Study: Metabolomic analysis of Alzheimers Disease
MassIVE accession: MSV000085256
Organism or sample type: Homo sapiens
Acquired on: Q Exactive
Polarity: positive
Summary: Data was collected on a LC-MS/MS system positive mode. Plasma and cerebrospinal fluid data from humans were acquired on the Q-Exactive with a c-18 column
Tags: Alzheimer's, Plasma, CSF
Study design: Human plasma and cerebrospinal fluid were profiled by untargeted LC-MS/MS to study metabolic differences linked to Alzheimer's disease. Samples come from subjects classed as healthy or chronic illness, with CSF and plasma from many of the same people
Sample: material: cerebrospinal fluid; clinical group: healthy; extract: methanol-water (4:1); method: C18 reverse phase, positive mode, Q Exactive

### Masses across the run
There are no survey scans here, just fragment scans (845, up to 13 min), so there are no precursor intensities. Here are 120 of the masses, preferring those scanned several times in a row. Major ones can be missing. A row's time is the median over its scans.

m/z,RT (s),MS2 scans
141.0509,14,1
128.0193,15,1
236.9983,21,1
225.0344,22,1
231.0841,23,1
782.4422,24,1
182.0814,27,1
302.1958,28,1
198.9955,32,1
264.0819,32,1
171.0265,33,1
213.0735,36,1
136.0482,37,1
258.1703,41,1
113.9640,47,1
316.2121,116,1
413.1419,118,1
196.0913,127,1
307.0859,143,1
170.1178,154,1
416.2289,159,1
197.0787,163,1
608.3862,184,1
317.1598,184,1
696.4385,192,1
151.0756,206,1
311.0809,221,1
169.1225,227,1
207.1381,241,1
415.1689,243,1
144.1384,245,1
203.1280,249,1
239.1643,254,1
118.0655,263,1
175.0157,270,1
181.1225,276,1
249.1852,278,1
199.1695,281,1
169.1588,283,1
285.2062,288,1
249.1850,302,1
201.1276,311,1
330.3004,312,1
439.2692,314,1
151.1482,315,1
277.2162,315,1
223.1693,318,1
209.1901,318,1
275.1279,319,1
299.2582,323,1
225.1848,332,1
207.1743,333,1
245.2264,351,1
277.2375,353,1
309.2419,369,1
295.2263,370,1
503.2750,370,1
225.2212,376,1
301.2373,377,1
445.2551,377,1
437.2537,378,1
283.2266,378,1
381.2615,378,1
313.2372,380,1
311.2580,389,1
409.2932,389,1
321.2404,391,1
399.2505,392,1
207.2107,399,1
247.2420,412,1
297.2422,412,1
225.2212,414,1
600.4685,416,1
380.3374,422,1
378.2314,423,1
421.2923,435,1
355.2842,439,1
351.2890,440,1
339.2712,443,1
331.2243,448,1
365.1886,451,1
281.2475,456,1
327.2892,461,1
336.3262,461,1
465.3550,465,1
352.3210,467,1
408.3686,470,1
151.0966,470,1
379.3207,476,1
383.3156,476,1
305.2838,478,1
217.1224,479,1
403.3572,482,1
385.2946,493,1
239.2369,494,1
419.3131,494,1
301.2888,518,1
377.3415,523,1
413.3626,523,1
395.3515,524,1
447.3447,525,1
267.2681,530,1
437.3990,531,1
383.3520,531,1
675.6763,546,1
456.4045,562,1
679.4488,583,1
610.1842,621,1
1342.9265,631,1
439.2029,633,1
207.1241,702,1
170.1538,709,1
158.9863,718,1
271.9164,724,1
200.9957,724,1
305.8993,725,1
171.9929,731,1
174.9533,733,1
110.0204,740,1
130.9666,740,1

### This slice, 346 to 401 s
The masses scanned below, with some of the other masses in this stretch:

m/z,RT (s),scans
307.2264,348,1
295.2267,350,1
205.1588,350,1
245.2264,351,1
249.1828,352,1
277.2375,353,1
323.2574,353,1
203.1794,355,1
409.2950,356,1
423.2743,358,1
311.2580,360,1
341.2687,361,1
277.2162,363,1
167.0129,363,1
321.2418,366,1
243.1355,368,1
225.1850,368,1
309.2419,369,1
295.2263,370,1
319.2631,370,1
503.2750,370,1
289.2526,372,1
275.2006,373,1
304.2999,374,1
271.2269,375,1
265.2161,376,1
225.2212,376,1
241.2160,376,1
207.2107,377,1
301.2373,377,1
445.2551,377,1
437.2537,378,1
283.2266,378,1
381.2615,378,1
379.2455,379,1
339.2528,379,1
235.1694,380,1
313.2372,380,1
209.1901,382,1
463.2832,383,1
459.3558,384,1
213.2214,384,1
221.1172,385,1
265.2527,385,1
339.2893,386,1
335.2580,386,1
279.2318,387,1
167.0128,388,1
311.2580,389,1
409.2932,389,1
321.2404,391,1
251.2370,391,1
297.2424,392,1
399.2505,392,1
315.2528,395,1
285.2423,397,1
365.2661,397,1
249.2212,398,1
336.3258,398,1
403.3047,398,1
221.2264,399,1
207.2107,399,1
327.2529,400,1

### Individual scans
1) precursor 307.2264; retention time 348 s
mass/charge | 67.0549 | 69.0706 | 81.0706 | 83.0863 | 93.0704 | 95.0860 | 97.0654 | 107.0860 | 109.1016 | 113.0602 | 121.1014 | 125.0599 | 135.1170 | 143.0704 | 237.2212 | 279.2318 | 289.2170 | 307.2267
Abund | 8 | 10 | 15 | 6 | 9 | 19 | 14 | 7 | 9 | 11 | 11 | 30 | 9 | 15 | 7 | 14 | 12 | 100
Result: The ion is C19H31O3+. Estimated probability 1.00.
Fragment ions:
- 307.2267 = C19H31O3+ precursor
- 289.2170 = C19H29O2+ (H2O lost)
- 143.0704 = C7H11O3+
- 135.1170 = C10H15+
- 125.0599 = C7H9O2+
- 113.0602 = C6H9O2+
- 109.1016 = C8H13+
- 107.0860 = C8H11+
- 97.0654 = C6H9O+
- 95.0860 = C7H11+
- 93.0704 = C7H9+
- 83.0863 = C6H11+
- 81.0706 = C6H9+
- 69.0706 = C5H9+
- 67.0549 = C5H7+

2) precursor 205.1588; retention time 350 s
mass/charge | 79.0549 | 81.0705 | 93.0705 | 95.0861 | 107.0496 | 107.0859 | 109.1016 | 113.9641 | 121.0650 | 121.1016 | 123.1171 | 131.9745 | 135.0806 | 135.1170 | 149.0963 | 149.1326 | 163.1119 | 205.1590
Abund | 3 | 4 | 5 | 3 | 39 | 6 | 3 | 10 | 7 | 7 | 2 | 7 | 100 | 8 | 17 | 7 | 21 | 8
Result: The ion is C14H21O+. Estimated probability 1.00.
Fragment ions:
- 205.1590 = C14H21O+ precursor
- 163.1119 = C11H15O+ (C3H6 lost)
- 149.1326 = C11H17+ (C3H4O lost)
- 149.0963 = C10H13O+ (C4H8 lost)
- 135.1170 = C10H15+ (C4H6O lost)
- 135.0806 = C9H11O+ (C5H10 lost)
- 121.0650 = C8H9O+ (C6H12 lost)
- 107.0859 = C8H11+ (C6H10O lost)
- 107.0496 = C7H7O+ (C7H14 lost)
- 93.0705 = C7H9+

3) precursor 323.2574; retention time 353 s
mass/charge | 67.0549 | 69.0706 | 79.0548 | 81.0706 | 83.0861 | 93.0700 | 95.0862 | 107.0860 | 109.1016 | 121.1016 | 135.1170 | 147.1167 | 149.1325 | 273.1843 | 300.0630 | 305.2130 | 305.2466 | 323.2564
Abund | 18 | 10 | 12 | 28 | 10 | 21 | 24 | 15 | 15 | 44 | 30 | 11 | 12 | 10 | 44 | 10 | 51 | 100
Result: Fragments with one fitting formula: 135.1170 C10H15+, 109.1016 C8H13+, 107.0860 C8H11+, 95.0862 C7H11+, 93.0700 C7H9+, 83.0861 C6H11+, 81.0706 C6H9+, 79.0548 C6H7+, 69.0706 C5H9+, 67.0549 C5H7+.

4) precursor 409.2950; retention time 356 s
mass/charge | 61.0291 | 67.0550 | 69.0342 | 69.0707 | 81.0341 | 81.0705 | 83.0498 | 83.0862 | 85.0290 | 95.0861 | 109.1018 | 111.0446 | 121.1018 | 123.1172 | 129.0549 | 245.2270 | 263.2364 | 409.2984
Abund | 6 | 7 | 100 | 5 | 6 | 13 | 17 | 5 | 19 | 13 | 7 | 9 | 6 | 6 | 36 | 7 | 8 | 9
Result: The ion is C24H41O5+. This ion alone may not settle the call. Estimated probability 0.90.
Fragment ions:
- 409.2984 = C24H41O5+ precursor
- 245.2270 = C18H29+
- 129.0549 = C6H9O3+
- 111.0446 = C6H7O2+
- 109.1018 = C8H13+
- 95.0861 = C7H11+
- 85.0290 = C4H5O2+
- 83.0862 = C6H11+
- 83.0498 = C5H7O+
- 81.0705 = C6H9+
- 81.0341 = C5H5O+
- 69.0707 = C5H9+
- 69.0342 = C4H5O+
- 67.0550 = C5H7+
- 61.0291 = C2H5O2+

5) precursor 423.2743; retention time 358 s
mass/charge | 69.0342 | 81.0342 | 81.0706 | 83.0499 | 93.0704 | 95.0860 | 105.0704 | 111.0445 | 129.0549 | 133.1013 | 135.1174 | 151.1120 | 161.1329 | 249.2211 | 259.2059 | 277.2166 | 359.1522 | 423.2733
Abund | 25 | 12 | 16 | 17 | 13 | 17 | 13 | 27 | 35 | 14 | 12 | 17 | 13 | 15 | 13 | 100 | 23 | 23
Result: Best ion formula, uncertain: C24H39O6+. Estimated probability 0.88.
Fragment ions:
- 423.2733 = C24H39O6+ precursor
- 277.2166 = C18H29O2+
- 259.2059 = C18H27O+
- 161.1329 = C12H17+
- 151.1120 = C10H15O+
- 135.1174 = C10H15+
- 133.1013 = C10H13+
- 129.0549 = C6H9O3+
- 111.0445 = C6H7O2+
- 105.0704 = C8H9+
- 95.0860 = C7H11+
- 93.0704 = C7H9+
- 83.0499 = C5H7O+
- 81.0706 = C6H9+
- 81.0342 = C5H5O+
- 69.0342 = C4H5O+

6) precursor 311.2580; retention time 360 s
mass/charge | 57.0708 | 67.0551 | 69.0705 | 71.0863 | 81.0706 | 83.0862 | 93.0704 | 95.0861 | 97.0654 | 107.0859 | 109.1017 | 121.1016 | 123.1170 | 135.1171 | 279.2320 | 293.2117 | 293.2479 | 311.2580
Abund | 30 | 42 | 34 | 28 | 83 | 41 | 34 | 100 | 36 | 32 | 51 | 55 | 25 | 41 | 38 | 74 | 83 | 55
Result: The ion is C19H35O3+. Estimated probability 1.00.
Fragment ions:
- 311.2580 = C19H35O3+ precursor
- 293.2479 = C19H33O2+ (H2O lost)
- 135.1171 = C10H15+
- 109.1017 = C8H13+
- 107.0859 = C8H11+
- 97.0654 = C6H9O+
- 95.0861 = C7H11+
- 93.0704 = C7H9+
- 83.0862 = C6H11+
- 81.0706 = C6H9+
- 71.0863 = C5H11+
- 69.0705 = C5H9+
- 67.0551 = C5H7+
- 57.0708 = C4H9+

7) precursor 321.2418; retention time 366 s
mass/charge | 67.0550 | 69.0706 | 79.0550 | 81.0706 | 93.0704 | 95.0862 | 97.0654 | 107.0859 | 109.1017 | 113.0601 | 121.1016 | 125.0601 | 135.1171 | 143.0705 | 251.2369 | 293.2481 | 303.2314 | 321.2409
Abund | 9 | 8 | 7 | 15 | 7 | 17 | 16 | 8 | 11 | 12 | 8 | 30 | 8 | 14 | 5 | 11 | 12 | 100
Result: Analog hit: FA 18:2 | [M+H-H2O]+ | delta +58.0055 | +C2H2O2. That gives C20H33O3+. The formula is firmer than the structure.
Fragment ions:
- 321.2409 = C20H33O3+ precursor
- 143.0705 = C7H11O3+
- 135.1171 = C10H15+
- 125.0601 = C7H9O2+
- 113.0601 = C6H9O2+
- 109.1017 = C8H13+
- 107.0859 = C8H11+
- 97.0654 = C6H9O+
- 95.0862 = C7H11+
- 93.0704 = C7H9+
- 81.0706 = C6H9+
- 79.0550 = C6H7+
- 69.0706 = C5H9+
- 67.0550 = C5H7+

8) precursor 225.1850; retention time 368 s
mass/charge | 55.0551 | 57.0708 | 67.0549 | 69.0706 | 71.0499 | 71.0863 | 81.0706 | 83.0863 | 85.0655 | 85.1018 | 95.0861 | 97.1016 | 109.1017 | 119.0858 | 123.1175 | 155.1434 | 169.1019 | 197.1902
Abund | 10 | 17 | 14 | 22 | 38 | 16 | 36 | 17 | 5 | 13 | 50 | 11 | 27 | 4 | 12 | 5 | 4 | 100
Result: The ion is C14H25O2+. Estimated probability 1.00. Likely class: Fatty Acyls.
Fragment ions:
- 197.1902 = C13H25O+ (CO lost)
- 155.1434 = C10H19O+ (C4H6O lost)
- 119.0858 = C9H11+
- 109.1017 = C8H13+
- 97.1016 = C7H13+
- 95.0861 = C7H11+
- 85.1018 = C6H13+
- 85.0655 = C5H9O+
- 83.0863 = C6H11+
- 81.0706 = C6H9+
- 71.0863 = C5H11+
- 71.0499 = C4H7O+
- 69.0706 = C5H9+
- 67.0549 = C5H7+
- 57.0708 = C4H9+
- 55.0551 = C4H7+

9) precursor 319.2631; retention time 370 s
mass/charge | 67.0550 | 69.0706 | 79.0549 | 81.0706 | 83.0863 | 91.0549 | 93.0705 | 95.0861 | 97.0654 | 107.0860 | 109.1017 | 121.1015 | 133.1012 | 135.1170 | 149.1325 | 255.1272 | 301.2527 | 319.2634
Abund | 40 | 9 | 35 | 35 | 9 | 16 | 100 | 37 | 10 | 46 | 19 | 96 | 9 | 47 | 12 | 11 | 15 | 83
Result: The ion is C21H35O2+. Estimated probability 1.00.
Fragment ions:
- 319.2634 = C21H35O2+ precursor
- 149.1325 = C11H17+
- 135.1170 = C10H15+
- 133.1012 = C10H13+
- 109.1017 = C8H13+
- 107.0860 = C8H11+
- 97.0654 = C6H9O+
- 95.0861 = C7H11+
- 93.0705 = C7H9+
- 91.0549 = C7H7+
- 83.0863 = C6H11+
- 81.0706 = C6H9+
- 79.0549 = C6H7+
- 69.0706 = C5H9+
- 67.0550 = C5H7+

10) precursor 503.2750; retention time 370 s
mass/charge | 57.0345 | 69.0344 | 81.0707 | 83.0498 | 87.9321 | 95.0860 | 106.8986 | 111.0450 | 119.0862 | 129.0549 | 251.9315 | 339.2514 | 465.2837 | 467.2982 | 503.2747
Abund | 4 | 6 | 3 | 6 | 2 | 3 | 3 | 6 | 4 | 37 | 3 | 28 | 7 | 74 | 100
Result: Fragments with one fitting formula: 129.0549 C6H9O3+, 111.0450 C6H7O2+, 83.0498 C5H7O+.

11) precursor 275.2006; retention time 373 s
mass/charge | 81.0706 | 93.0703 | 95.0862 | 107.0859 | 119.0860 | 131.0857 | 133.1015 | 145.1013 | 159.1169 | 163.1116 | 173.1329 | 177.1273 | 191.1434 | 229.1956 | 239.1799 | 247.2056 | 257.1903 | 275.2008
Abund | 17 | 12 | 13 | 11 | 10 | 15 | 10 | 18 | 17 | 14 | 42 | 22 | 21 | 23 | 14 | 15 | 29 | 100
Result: The ion is C18H27O2+. Estimated probability 1.00.
Fragment ions:
- 275.2008 = C18H27O2+ precursor
- 257.1903 = C18H25O+ (H2O lost)
- 239.1799 = C18H23+ (2 H2O lost)
- 229.1956 = C17H25+ (CH2O2 lost)
- 191.1434 = C13H19O+ (C5H8O lost)
- 177.1273 = C12H17O+ (C6H10O lost)
- 173.1329 = C13H17+
- 163.1116 = C11H15O+
- 159.1169 = C12H15+
- 145.1013 = C11H13+
- 133.1015 = C10H13+
- 131.0857 = C10H11+
- 119.0860 = C9H11+
- 107.0859 = C8H11+
- 95.0862 = C7H11+
- 93.0703 = C7H9+
- 81.0706 = C6H9+

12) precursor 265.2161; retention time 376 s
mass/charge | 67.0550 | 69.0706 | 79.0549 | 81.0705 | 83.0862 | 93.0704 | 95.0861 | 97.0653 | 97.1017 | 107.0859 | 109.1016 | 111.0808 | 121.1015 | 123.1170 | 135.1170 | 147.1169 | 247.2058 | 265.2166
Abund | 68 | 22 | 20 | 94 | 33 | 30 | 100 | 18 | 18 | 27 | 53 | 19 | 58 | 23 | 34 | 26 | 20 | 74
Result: The ion is C17H29O2+. Estimated probability 1.00.
Fragment ions:
- 265.2166 = C17H29O2+ precursor
- 247.2058 = C17H27O+ (H2O lost)
- 147.1169 = C11H15+
- 135.1170 = C10H15+
- 111.0808 = C7H11O+
- 109.1016 = C8H13+
- 107.0859 = C8H11+
- 97.1017 = C7H13+
- 97.0653 = C6H9O+
- 95.0861 = C7H11+
- 93.0704 = C7H9+
- 83.0862 = C6H11+
- 81.0705 = C6H9+
- 79.0549 = C6H7+
- 69.0706 = C5H9+
- 67.0550 = C5H7+

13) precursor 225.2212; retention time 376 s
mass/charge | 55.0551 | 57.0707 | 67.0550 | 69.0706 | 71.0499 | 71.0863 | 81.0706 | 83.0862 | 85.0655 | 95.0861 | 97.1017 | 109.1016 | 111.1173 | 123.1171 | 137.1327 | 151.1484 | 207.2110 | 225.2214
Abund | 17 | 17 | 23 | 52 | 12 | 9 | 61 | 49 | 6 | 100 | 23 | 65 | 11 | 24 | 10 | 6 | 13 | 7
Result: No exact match. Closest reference: FOH 18:2 ([M+H]+ 267.2682), shifted by -42.0470 (-C3H6). Likely C15H28O, observed as [M+H]+. Probably C3H6 fewer (shorter chain); the site is not known.
Fragment ions:
- 225.2214 = C15H29O+ precursor
- 207.2110 = C15H27+ (H2O lost)
- 137.1327 = C10H17+ (C5H12O lost)
- 111.1173 = C8H15+
- 109.1016 = C8H13+
- 97.1017 = C7H13+
- 95.0861 = C7H11+
- 83.0862 = C6H11+
- 81.0706 = C6H9+
- 71.0863 = C5H11+
- 71.0499 = C4H7O+
- 69.0706 = C5H9+
- 67.0550 = C5H7+
- 57.0707 = C4H9+
- 55.0551 = C4H7+

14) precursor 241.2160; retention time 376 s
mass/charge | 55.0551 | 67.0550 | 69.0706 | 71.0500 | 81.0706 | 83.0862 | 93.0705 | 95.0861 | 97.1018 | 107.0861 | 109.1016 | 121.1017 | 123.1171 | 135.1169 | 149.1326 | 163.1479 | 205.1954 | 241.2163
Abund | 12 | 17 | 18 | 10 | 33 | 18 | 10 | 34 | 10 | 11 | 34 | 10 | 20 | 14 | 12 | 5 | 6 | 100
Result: The ion is C15H29O2+. Estimated probability 0.99.
Fragment ions:
- 241.2163 = C15H29O2+ precursor
- 205.1954 = C15H25+ (2 H2O lost)
- 163.1479 = C12H19+
- 109.1016 = C8H13+
- 107.0861 = C8H11+
- 97.1018 = C7H13+
- 95.0861 = C7H11+
- 93.0705 = C7H9+
- 83.0862 = C6H11+
- 81.0706 = C6H9+
- 71.0500 = C4H7O+
- 69.0706 = C5H9+
- 67.0550 = C5H7+
- 55.0551 = C4H7+

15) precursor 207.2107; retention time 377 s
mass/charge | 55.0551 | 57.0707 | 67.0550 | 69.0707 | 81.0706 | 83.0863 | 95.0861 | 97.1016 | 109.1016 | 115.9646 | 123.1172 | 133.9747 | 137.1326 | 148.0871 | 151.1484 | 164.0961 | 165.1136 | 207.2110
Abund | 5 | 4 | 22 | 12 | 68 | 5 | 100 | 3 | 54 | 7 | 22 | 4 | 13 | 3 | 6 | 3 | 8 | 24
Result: Appears at about the same time as scan 13, and the two masses fit one molecule, C15H28O, as [M+H]+ there and [M+H-H2O]+ here. The ion is then C15H27+.
Fragment ions:
- 207.2110 = C15H27+ precursor
- 151.1484 = C11H19+ (C4H8 lost)
- 137.1326 = C10H17+ (C5H10 lost)
- 109.1016 = C8H13+ (C7H14 lost)
- 95.0861 = C7H11+
- 83.0863 = C6H11+
- 81.0706 = C6H9+
- 69.0707 = C5H9+
- 67.0550 = C5H7+
- 55.0551 = C4H7+

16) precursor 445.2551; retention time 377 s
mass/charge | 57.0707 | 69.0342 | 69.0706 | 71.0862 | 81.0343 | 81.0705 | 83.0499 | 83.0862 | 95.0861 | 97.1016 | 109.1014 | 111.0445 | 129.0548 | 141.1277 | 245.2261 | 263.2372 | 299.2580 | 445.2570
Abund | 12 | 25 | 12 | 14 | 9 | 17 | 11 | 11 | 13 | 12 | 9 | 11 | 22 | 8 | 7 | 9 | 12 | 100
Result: Fragments with one fitting formula: 141.1277 C9H17O+, 129.0548 C6H9O3+, 111.0445 C6H7O2+, 109.1014 C8H13+, 97.1016 C7H13+, 95.0861 C7H11+, 83.0862 C6H11+, 83.0499 C5H7O+, 81.0705 C6H9+, 81.0343 C5H5O+, 71.0862 C5H11+, 69.0706 C5H9+, 69.0342 C4H5O+. Formula candidates: C21H37N2O8+, score 0.10.

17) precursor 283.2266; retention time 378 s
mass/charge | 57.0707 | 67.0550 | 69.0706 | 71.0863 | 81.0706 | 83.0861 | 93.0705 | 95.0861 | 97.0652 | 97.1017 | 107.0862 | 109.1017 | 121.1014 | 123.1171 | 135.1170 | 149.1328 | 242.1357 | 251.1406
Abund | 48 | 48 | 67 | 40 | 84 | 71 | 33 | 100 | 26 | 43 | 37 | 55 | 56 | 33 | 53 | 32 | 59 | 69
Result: The ion is C17H31O3+. Estimated probability 0.99.
Fragment ions:
- 149.1328 = C11H17+
- 135.1170 = C10H15+
- 109.1017 = C8H13+
- 107.0862 = C8H11+
- 97.1017 = C7H13+
- 97.0652 = C6H9O+
- 95.0861 = C7H11+
- 93.0705 = C7H9+
- 83.0861 = C6H11+
- 81.0706 = C6H9+
- 71.0863 = C5H11+
- 69.0706 = C5H9+
- 67.0550 = C5H7+
- 57.0707 = C4H9+

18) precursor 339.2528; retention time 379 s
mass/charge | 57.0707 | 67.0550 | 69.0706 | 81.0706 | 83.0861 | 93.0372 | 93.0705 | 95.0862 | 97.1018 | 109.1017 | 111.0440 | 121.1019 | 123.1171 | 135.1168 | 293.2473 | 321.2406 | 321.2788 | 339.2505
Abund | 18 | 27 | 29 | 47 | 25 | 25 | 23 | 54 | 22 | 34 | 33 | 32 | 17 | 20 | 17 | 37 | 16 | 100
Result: Fragments with one fitting formula: 111.0440 C6H7O2+, 109.1017 C8H13+, 97.1018 C7H13+, 95.0862 C7H11+, 93.0705 C7H9+, 83.0861 C6H11+, 81.0706 C6H9+, 69.0706 C5H9+, 67.0550 C5H7+.

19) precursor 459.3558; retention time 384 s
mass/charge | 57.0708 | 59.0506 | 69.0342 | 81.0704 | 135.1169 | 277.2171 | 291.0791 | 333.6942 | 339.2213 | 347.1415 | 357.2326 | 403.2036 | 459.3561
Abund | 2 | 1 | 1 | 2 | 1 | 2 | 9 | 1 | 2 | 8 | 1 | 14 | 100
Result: Fragments with one fitting formula: 135.1169 C10H15+, 81.0704 C6H9+, 69.0342 C4H5O+.

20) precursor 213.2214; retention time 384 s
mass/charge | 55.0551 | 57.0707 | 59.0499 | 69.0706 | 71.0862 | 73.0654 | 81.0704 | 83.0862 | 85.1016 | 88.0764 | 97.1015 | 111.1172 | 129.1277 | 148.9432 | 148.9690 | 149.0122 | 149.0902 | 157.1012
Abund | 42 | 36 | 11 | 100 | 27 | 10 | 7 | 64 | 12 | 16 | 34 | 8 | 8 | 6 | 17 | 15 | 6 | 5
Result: Ion C14H29O+, likely [M+H]+ of C14H28O; structure open. Estimated probability 0.92.
Fragment ions:
- 129.1277 = C8H17O+ (C6H12 lost)
- 111.1172 = C8H15+
- 97.1015 = C7H13+
- 85.1016 = C6H13+
- 83.0862 = C6H11+
- 81.0704 = C6H9+
- 73.0654 = C4H9O+
- 71.0862 = C5H11+
- 69.0706 = C5H9+
- 59.0499 = C3H7O+
- 57.0707 = C4H9+
- 55.0551 = C4H7+

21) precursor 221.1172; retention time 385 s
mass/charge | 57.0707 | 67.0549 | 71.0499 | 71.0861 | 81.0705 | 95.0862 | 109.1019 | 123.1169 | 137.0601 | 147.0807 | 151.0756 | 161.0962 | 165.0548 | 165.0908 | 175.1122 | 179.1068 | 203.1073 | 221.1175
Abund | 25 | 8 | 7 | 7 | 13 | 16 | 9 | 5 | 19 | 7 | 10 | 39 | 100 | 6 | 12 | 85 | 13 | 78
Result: The ion is C13H17O3+. Estimated probability 1.00.
Fragment ions:
- 221.1175 = C13H17O3+ precursor
- 203.1073 = C13H15O2+ (H2O lost)
- 179.1068 = C11H15O2+ (C2H2O lost)
- 175.1122 = C12H15O+ (CH2O2 lost)
- 165.0908 = C10H13O2+ (C3H4O lost)
- 165.0548 = C9H9O3+ (C4H8 lost)
- 161.0962 = C11H13O+ (C2H4O2 lost)
- 151.0756 = C9H11O2+ (C4H6O lost)
- 147.0807 = C10H11O+ (C3H6O2 lost)
- 137.0601 = C8H9O2+ (C5H8O lost)
- 109.1019 = C8H13+
- 95.0862 = C7H11+
- 81.0705 = C6H9+
- 71.0861 = C5H11+
- 71.0499 = C4H7O+
- 67.0549 = C5H7+
- 57.0707 = C4H9+

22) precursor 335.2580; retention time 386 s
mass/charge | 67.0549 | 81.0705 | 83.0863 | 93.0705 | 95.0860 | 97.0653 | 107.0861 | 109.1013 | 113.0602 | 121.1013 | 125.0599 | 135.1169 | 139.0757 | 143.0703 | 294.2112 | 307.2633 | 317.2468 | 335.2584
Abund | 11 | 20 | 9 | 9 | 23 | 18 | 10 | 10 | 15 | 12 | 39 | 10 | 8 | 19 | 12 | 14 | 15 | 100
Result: The ion is C21H35O3+. Estimated probability 0.97.
Fragment ions:
- 335.2584 = C21H35O3+ precursor
- 143.0703 = C7H11O3+
- 139.0757 = C8H11O2+
- 135.1169 = C10H15+
- 125.0599 = C7H9O2+
- 113.0602 = C6H9O2+
- 109.1013 = C8H13+
- 107.0861 = C8H11+
- 97.0653 = C6H9O+
- 95.0860 = C7H11+
- 93.0705 = C7H9+
- 83.0863 = C6H11+
- 81.0705 = C6H9+
- 67.0549 = C5H7+

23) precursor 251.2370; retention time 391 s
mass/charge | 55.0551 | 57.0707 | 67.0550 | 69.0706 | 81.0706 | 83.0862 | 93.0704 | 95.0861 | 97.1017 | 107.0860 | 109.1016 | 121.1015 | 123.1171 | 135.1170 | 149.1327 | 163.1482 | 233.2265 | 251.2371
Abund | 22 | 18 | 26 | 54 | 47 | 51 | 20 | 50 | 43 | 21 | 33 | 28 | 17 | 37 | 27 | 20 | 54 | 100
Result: The ion is C17H31O+. Estimated probability 1.00.
Fragment ions:
- 251.2371 = C17H31O+ precursor
- 233.2265 = C17H29+ (H2O lost)
- 163.1482 = C12H19+ (C5H12O lost)
- 149.1327 = C11H17+
- 135.1170 = C10H15+
- 109.1016 = C8H13+
- 107.0860 = C8H11+
- 97.1017 = C7H13+
- 95.0861 = C7H11+
- 93.0704 = C7H9+
- 83.0862 = C6H11+
- 81.0706 = C6H9+
- 69.0706 = C5H9+
- 67.0550 = C5H7+
- 57.0707 = C4H9+
- 55.0551 = C4H7+

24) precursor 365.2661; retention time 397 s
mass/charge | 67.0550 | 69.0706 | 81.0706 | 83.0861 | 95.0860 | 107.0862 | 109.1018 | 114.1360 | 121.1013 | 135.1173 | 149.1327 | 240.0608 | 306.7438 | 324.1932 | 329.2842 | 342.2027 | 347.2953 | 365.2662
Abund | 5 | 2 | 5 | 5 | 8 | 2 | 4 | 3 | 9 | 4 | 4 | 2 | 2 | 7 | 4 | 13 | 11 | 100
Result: Fragments with one fitting formula: 149.1327 C11H17+, 135.1173 C10H15+, 109.1018 C8H13+, 107.0862 C8H11+, 95.0860 C7H11+, 83.0861 C6H11+, 81.0706 C6H9+, 69.0706 C5H9+, 67.0550 C5H7+.

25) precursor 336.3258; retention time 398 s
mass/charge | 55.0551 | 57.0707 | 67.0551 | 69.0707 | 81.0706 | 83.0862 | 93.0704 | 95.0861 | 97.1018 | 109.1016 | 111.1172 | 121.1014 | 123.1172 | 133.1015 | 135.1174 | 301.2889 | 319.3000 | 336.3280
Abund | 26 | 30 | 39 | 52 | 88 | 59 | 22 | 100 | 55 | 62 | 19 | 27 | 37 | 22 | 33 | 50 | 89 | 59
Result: A weak lead: FA 22:2 amide, C22H41NO, [M+H]+. Estimated probability 0.92.
Fragment ions:
- 336.3280 = C22H42NO+ precursor
- 319.3000 = C22H39O+ (NH3 lost)
- 135.1174 = C10H15+
- 133.1015 = C10H13+
- 111.1172 = C8H15+
- 109.1016 = C8H13+
- 97.1018 = C7H13+
- 95.0861 = C7H11+
- 93.0704 = C7H9+
- 83.0862 = C6H11+
- 81.0706 = C6H9+
- 69.0707 = C5H9+
- 67.0551 = C5H7+
- 57.0707 = C4H9+
- 55.0551 = C4H7+

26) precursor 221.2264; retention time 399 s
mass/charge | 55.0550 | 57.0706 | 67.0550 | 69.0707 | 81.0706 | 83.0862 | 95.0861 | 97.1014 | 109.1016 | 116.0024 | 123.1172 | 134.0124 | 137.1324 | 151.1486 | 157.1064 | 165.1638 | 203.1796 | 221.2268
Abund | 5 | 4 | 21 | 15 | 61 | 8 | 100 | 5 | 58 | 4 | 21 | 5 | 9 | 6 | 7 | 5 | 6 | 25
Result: The ion is C16H29+. Estimated probability 1.00.
Fragment ions:
- 221.2268 = C16H29+ precursor
- 165.1638 = C12H21+ (C4H8 lost)
- 151.1486 = C11H19+ (C5H10 lost)
- 137.1324 = C10H17+ (C6H12 lost)
- 109.1016 = C8H13+
- 97.1014 = C7H13+
- 95.0861 = C7H11+
- 83.0862 = C6H11+
- 81.0706 = C6H9+
- 69.0707 = C5H9+
- 67.0550 = C5H7+
- 55.0550 = C4H7+

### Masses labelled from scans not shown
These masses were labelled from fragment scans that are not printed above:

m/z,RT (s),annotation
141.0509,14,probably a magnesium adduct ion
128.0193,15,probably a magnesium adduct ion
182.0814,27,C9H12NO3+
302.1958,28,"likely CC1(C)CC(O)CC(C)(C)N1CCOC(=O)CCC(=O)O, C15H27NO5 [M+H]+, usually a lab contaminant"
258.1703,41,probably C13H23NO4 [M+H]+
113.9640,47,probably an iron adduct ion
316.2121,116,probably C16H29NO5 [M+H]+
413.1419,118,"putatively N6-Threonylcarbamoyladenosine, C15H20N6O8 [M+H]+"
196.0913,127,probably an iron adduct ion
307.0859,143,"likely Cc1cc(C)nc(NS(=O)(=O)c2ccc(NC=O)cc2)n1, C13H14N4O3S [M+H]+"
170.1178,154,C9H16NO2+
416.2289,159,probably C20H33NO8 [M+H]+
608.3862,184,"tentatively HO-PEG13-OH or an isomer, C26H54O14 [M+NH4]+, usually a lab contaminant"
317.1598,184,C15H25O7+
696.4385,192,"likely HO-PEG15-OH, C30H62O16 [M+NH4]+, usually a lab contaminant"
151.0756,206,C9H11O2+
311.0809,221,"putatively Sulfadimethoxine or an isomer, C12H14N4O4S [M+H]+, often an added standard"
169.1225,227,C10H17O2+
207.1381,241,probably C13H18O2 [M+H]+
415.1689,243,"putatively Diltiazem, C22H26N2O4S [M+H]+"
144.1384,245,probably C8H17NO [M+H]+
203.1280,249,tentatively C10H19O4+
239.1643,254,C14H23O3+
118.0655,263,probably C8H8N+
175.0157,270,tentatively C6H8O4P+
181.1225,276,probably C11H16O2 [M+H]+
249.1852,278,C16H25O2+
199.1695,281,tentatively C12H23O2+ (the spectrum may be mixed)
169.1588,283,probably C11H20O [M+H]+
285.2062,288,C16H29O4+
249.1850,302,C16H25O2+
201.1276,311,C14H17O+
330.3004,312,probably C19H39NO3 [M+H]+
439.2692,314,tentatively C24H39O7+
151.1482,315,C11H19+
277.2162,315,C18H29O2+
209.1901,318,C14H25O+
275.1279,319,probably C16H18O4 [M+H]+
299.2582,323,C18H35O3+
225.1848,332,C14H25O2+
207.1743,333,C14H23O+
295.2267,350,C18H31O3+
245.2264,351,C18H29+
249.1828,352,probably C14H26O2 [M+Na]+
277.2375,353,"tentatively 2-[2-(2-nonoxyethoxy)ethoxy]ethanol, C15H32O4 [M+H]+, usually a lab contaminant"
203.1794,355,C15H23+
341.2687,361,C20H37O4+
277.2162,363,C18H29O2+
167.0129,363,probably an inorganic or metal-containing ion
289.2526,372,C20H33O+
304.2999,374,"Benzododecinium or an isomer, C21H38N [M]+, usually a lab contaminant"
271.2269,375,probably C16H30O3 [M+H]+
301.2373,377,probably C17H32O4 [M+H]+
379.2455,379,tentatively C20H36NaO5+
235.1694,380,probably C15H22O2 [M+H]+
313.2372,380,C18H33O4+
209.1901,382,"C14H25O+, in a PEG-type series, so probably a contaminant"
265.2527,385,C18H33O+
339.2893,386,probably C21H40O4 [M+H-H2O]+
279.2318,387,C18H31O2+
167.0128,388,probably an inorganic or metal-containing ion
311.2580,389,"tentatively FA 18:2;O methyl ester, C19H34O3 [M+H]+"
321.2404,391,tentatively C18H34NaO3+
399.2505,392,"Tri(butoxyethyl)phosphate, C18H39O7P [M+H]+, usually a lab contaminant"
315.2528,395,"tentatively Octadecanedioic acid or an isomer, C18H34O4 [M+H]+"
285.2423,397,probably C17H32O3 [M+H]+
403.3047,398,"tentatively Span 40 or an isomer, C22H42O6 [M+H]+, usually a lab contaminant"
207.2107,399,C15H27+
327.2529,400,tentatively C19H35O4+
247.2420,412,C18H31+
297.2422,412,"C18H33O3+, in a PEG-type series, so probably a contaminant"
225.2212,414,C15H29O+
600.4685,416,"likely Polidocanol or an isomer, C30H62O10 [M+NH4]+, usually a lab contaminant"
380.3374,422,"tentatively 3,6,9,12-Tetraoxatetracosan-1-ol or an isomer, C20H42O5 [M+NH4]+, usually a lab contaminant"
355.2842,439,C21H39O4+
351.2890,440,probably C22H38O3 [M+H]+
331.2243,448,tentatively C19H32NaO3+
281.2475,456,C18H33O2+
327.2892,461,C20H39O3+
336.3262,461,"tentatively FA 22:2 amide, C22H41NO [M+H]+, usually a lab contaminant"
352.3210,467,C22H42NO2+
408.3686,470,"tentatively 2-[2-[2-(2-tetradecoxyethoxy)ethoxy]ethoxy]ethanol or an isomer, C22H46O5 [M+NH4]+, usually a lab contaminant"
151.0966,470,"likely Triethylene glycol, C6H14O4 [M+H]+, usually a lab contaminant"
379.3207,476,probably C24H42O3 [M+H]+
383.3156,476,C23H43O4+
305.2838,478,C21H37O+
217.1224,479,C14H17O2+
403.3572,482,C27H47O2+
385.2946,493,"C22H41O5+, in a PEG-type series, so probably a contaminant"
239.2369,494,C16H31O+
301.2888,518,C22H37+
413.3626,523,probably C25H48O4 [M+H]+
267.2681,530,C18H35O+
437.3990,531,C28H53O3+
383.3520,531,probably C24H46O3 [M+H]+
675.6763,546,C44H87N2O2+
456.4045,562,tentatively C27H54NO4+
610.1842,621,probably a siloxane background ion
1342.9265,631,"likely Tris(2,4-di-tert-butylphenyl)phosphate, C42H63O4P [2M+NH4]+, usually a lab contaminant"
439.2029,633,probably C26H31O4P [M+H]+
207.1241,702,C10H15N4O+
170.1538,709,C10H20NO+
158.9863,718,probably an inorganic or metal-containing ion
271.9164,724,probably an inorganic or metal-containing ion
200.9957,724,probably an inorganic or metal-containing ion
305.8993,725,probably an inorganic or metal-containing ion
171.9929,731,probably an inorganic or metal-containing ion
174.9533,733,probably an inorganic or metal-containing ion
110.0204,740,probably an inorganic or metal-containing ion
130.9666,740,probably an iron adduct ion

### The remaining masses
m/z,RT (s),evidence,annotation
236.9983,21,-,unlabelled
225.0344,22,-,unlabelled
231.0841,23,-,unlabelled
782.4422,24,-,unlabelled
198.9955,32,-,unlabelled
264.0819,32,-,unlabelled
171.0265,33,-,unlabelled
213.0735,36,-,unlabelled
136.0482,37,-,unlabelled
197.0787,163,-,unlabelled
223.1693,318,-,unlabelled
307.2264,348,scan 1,C19H31O3+
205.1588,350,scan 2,C14H21O+
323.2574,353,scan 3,unlabelled
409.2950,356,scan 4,probably C24H41O5+
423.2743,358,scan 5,tentatively C24H39O6+
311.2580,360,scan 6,C19H35O3+
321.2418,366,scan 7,C20H33O3+
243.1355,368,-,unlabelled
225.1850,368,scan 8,C14H25O2+
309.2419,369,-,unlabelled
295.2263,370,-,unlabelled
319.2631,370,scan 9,C21H35O2+
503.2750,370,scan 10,unlabelled
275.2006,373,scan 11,C18H27O2+
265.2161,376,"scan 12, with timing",probably [M+H-2H2O]+ of the molecule that gives 301.2373 (C17H32O4)
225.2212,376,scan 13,probably C15H28O [M+H]+
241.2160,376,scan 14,C15H29O2+
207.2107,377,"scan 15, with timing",probably [M+H-H2O]+ of the molecule that gives 225.2212 (C15H28O)
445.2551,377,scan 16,unlabelled
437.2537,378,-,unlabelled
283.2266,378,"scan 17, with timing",probably [M+H-H2O]+ of the molecule that gives 301.2373 (C17H32O4)
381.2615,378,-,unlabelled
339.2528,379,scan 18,unlabelled
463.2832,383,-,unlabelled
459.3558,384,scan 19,unlabelled
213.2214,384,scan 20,probably C14H28O [M+H]+
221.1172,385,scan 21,C13H17O3+
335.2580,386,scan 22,C21H35O3+
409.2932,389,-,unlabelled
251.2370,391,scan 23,C17H31O+
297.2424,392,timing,probably [M+H-H2O]+ of the molecule that gives 315.2528 (tentatively Octadecanedioic acid or an isomer)
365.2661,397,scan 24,unlabelled
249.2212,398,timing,probably [M+H-2H2O]+ of the molecule that gives 285.2423 (C17H32O3)
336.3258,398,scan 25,"tentatively FA 22:2 amide, C22H41NO [M+H]+, usually a lab contaminant"
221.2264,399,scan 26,C16H29+
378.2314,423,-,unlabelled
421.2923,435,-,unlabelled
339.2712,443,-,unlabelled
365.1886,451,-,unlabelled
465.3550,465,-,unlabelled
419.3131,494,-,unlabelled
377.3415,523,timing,probably [M+H-2H2O]+ of the molecule that gives 413.3626 (C25H48O4)
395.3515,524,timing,probably [M+H-H2O]+ of the molecule that gives 413.3626 (C25H48O4)
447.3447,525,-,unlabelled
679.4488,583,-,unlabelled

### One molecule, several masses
- At 376 s, 2 masses probably come from one molecule, C15H28O: 225.2212 [M+H]+ and 207.2107 [M+H-H2O]+.
- At 377 s, 3 masses probably come from one molecule, C17H32O4: 301.2373 [M+H]+, 283.2266 [M+H-H2O]+ and 265.2161 [M+H-2H2O]+.
- At 395 s, 2 masses probably come from one molecule, tentatively Octadecanedioic acid or an isomer (C18H34O4): 315.2528 [M+H]+ and 297.2424 [M+H-H2O]+.
- At 397 s, 2 masses probably come from one molecule, C17H32O3: 285.2423 [M+H]+ and 249.2212 [M+H-2H2O]+.
- At 523 s, 3 masses probably come from one molecule, C25H48O4: 413.3626 [M+H]+, 395.3515 [M+H-H2O]+ and 377.3415 [M+H-2H2O]+.